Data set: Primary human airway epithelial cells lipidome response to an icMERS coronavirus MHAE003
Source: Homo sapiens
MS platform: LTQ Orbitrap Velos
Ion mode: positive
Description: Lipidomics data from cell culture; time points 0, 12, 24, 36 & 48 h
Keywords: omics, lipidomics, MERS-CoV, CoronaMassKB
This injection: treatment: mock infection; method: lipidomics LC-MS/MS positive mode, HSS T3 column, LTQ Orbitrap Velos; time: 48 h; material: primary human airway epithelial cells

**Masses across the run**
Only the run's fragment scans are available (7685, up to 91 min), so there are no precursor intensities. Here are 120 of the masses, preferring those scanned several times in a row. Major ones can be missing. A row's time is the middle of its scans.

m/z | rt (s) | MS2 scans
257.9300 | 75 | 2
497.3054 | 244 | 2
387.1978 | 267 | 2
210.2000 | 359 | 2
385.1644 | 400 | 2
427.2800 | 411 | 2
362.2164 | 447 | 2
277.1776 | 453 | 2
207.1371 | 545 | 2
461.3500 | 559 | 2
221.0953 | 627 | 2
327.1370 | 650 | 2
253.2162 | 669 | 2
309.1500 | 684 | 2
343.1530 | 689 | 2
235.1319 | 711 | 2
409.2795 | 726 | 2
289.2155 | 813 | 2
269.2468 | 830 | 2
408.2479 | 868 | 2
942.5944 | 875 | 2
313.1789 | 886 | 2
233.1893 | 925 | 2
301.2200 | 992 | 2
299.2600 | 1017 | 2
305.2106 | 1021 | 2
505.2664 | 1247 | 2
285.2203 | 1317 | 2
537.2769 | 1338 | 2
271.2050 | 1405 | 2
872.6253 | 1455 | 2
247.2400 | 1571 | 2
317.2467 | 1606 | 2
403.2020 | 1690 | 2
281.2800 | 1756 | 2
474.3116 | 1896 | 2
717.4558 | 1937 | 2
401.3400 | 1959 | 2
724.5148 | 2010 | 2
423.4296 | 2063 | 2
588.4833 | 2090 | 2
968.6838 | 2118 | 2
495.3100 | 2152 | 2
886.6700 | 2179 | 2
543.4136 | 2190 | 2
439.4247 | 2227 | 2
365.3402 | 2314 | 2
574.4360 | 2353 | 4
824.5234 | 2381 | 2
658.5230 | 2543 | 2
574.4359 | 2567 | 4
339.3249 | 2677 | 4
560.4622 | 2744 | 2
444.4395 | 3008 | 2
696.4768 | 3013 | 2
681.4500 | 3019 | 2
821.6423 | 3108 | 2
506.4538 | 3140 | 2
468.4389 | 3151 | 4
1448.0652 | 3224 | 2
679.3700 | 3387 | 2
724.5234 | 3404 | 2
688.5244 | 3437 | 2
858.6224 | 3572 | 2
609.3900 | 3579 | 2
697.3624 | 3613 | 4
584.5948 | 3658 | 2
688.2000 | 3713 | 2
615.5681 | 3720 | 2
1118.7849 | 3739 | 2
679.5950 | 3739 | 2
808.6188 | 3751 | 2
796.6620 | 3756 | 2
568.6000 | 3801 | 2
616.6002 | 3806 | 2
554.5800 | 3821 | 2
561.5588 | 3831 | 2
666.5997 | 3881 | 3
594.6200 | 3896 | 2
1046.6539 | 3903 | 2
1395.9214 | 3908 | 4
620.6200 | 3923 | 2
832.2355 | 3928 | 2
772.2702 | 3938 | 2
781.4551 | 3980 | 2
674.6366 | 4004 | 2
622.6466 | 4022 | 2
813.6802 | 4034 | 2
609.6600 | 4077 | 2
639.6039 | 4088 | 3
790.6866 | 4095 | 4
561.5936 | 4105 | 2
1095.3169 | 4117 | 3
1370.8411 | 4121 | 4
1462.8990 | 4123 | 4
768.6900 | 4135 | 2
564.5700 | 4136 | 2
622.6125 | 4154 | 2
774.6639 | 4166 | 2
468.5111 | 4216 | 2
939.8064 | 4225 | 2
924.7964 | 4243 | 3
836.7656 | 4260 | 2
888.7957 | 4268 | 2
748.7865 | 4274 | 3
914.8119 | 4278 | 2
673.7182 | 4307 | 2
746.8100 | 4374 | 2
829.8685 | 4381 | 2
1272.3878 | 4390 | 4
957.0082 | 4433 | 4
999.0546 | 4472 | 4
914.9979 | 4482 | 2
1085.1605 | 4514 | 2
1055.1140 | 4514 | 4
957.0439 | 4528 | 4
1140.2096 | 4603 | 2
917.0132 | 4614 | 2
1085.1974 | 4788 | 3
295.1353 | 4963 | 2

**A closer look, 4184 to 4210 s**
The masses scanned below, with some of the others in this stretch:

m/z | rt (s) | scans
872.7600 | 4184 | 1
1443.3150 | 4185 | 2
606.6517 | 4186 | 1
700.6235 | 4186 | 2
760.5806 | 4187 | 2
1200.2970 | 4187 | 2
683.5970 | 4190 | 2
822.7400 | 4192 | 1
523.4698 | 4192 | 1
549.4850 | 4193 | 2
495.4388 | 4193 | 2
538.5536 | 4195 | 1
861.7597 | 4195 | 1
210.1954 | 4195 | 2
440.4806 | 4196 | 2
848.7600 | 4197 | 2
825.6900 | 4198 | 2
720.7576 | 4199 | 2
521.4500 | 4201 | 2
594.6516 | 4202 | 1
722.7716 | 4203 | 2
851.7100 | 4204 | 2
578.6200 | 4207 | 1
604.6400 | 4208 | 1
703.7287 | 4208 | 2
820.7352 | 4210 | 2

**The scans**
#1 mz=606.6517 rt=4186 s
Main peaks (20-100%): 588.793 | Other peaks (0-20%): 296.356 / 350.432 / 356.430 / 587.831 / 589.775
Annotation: Likely inorganic or metal-containing ion. A better scan would help confirm this.

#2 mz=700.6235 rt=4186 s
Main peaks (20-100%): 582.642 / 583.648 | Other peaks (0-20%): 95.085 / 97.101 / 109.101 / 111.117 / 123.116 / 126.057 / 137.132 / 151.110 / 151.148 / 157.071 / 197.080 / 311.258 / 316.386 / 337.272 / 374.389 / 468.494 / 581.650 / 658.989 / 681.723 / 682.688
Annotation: Ion formula probably C42H86NO4S+. This ion alone may not settle the call.

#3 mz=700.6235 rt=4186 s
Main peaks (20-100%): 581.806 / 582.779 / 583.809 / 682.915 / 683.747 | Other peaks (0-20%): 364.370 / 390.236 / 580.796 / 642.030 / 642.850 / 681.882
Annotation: Ion formula probably C42H86NO4S+. This ion alone may not settle the call. Some main peaks are unassigned, so the spectrum may be mixed.

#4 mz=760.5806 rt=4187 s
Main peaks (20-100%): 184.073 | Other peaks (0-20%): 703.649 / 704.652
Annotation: Lipid PC 34:1 (C42H82NO8P, [M+H]+); chains and positions are not fixed.
Annotated peaks:
- 184.073 = C5H15NO4P+

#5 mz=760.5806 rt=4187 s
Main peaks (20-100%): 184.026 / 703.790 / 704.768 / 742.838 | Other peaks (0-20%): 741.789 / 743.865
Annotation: Ion formula probably C42H83NO8P+. Some main peaks are unassigned, so the spectrum may be mixed.

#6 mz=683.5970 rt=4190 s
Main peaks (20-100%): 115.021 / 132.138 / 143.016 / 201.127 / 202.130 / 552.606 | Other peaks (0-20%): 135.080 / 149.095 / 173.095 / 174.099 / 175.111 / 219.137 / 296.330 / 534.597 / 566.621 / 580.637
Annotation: Ion formula probably C42H83O4S+. A better scan would help confirm this.

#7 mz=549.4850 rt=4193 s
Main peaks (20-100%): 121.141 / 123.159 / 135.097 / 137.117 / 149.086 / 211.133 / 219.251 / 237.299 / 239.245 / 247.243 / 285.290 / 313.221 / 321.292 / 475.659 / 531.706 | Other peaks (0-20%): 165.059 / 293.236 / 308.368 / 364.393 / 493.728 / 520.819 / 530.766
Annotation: Ion formula probably C35H65O4+.

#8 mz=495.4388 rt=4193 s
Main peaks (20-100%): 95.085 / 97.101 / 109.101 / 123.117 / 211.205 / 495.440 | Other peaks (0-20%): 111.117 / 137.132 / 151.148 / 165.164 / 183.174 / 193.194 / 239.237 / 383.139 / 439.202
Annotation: Ion formula probably C31H59O4+.
Annotated peaks:
- 95.085 = C7H11+
- 97.101 = C7H13+
- 109.101 = C8H13+
- 111.117 = C8H15+
- 123.117 = C9H15+
- 137.132 = C10H17+
- 151.148 = C11H19+
- 183.174 = C12H23O+
- 193.194 = C14H25+
- 211.205 = C14H27O+
- 239.237 = C16H31O+
- 495.440 = precursor

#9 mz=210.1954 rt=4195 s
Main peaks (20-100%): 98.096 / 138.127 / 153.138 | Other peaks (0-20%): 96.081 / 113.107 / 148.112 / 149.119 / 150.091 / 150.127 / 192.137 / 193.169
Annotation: Likely formula C12H23N3 ([M+H]+, ion C12H24N3+).
Annotated peaks:
- 96.081 = C6H10N+
- 98.096 = C6H12N+
- 113.107 = C6H13N2+ loss of C6H11N
- 138.127 = C9H16N+ loss of C3H8N2
- 150.127 = C10H16N+ loss of C2H8N2
- 153.138 = C9H17N2+ loss of C3H7N
- 193.169 = C12H21N2+ loss of NH3

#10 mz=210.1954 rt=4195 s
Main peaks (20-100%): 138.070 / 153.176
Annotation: The ion is C12H24N3+. A better scan would help confirm this. Some main peaks are unassigned, so the spectrum may be mixed.

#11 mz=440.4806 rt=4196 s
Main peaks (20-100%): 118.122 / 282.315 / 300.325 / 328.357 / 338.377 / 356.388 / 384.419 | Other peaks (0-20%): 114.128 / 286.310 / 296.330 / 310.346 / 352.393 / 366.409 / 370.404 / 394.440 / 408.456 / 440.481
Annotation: The ion is C29H62NO+. A better scan would help confirm this.
Annotated peaks:
- 114.128 = C7H16N+
- 118.122 = C6H16NO+
- 282.315 = C19H40N+
- 286.310 = C18H40NO+
- 296.330 = C20H42N+
- 300.325 = C19H42NO+
- 310.346 = C21H44N+
- 328.357 = C21H46NO+
- 338.377 = C23H48N+
- 352.393 = C24H50N+ loss of C5H12O
- 356.388 = C23H50NO+ loss of C6H12
- 370.404 = C24H52NO+ loss of C5H10
- 384.419 = C25H54NO+ loss of C4H8
- 394.440 = C27H56N+ loss of C2H6O
- 408.456 = C28H58N+ loss of CH4O
- 440.481 = precursor

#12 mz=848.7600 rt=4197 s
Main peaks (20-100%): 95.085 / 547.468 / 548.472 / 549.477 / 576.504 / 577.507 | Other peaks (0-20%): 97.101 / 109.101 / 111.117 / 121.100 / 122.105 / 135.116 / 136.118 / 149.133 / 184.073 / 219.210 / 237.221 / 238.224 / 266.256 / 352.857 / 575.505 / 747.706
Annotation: The ion is C53H102NO6+. Class: Glycerolipids.
Annotated peaks:
- 95.085 = C7H11+
- 97.101 = C7H13+
- 109.101 = C8H13+
- 111.117 = C8H15+
- 121.100 = C9H13+
- 135.116 = C10H15+
- 149.133 = C11H17+
- 219.210 = C16H27+
- 237.221 = C16H29O+
- 547.468 = C35H63O4+
- 549.477 = C34H63NO4+•
- 575.505 = C37H67O4+
- 577.507 = C36H67NO4+•

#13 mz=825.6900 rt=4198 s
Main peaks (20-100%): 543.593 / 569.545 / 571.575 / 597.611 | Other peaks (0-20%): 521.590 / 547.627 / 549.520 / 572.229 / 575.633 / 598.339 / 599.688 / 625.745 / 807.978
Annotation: The ion is C51H94NaO6+. A better scan would help confirm this.

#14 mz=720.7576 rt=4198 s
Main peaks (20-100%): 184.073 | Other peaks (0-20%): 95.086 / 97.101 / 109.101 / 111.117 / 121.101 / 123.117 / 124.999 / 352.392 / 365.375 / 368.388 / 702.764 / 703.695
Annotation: Low-mass fragments fit 123.117 C9H15+, 109.101 C8H13+, 97.101 C7H13+, 95.086 C7H11+.

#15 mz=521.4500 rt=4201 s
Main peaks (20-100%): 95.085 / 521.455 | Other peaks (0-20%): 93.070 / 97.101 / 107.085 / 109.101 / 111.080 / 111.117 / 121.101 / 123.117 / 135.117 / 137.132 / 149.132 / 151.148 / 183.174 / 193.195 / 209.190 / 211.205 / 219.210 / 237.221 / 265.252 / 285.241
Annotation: Likely formula C33H62O5 ([M+H-H2O]+, ion C33H61O4+). Class: Glycerolipids.
Annotated peaks:
- 93.070 = C7H9+
- 95.085 = C7H11+
- 97.101 = C7H13+
- 107.085 = C8H11+
- 109.101 = C8H13+
- 111.080 = C7H11O+
- 111.117 = C8H15+
- 121.101 = C9H13+
- 123.117 = C9H15+
- 135.117 = C10H15+
- 137.132 = C10H17+
- 149.132 = C11H17+
- 151.148 = C11H19+
- 183.174 = C12H23O+
- 193.195 = C14H25+
- 209.190 = C14H25O+
- 211.205 = C14H27O+
- 219.210 = C16H27+
- 237.221 = C16H29O+
- 265.252 = C18H33O+
- 285.241 = C17H33O3+
- 521.455 = precursor

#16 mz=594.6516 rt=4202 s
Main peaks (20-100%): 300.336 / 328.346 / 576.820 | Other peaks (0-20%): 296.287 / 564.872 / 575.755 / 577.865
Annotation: Ion formula probably C40H84NO+.

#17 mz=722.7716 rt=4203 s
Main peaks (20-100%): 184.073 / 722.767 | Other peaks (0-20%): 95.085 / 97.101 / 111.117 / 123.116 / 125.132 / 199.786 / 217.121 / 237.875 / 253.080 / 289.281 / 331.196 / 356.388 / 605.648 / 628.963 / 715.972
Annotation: Low-mass fragments fit 125.132 C9H17+, 123.116 C9H15+, 111.117 C8H15+, 97.101 C7H13+, 95.085 C7H11+.

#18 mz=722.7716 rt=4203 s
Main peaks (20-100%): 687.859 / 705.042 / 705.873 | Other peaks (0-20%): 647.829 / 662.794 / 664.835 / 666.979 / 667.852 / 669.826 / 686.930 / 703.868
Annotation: Ion formula probably C48H100NO2+. A better scan would help confirm this. Some main peaks are unassigned, so the spectrum may be mixed.

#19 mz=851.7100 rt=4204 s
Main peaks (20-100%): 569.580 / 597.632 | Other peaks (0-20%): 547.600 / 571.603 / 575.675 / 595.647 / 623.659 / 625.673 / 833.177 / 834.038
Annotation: The ion is C53H96NaO6+. A better scan would help confirm this.

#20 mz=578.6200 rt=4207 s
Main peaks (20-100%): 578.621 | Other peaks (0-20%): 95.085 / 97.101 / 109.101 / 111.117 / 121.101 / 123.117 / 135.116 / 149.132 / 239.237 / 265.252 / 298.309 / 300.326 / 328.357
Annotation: Likely formula C39H79NO ([M+H]+, ion C39H80NO+).
Annotated peaks:
- 95.085 = C7H11+
- 97.101 = C7H13+
- 109.101 = C8H13+
- 111.117 = C8H15+
- 121.101 = C9H13+
- 123.117 = C9H15+
- 135.116 = C10H15+
- 149.132 = C11H17+
- 239.237 = C16H31O+
- 265.252 = C18H33O+
- 298.309 = C19H40NO+
- 300.326 = C19H42NO+
- 328.357 = C21H46NO+
- 578.621 = precursor
Chance of each structure for C39H79NO [M+H]+:
- nonatriacontanamide, CCCCCCCCCCCCCCCCCCCCCCCCCCCCCCCCCCCCCCC(N)=O 0.18
- other 0.82

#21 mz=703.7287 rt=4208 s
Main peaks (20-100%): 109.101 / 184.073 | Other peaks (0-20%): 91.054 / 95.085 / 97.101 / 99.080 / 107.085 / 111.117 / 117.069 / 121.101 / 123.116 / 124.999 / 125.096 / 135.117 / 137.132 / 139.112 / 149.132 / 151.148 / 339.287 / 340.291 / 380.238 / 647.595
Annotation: Low-mass fragments fit 149.132 C11H17+, 137.132 C10H17+, 123.116 C9H15+, 121.101 C9H13+, 117.069 C9H9+, 111.117 C8H15+, 109.101 C8H13+, 97.101 C7H13+, 95.085 C7H11+, 91.054 C7H7+.

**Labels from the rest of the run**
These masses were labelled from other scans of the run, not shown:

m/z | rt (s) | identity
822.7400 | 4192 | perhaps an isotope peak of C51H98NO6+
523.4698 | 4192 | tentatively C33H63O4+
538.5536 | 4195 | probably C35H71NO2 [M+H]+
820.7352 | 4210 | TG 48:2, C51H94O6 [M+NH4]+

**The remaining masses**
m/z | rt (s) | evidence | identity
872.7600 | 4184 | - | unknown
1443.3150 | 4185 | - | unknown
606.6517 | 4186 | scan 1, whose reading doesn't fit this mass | unknown
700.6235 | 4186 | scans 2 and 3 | tentatively C42H86NO4S+
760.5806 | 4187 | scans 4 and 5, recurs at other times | PC 34:1, C42H82NO8P [M+H]+ (perhaps background, or a peak's tail)
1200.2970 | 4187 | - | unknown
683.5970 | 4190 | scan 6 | tentatively C42H83O4S+
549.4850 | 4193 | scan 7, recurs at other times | tentatively C35H65O4+ (perhaps background, or a peak's tail)
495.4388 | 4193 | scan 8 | tentatively C31H59O4+
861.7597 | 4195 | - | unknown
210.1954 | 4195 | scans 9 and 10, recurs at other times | probably C12H23N3 [M+H]+ (perhaps background, or a peak's tail)
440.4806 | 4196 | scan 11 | probably C29H62NO+
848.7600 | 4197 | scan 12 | C53H102NO6+
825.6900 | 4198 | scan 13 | probably C51H94NaO6+
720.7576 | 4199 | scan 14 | unknown
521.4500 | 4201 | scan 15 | probably C33H62O5 [M+H-H2O]+
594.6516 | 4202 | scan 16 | tentatively C40H84NO+
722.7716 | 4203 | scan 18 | tentatively C48H100NO2+ (the spectrum may be mixed)
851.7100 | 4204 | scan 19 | probably C53H96NaO6+
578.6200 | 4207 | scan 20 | probably C39H79NO [M+H]+
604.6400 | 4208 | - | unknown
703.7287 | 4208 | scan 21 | unknown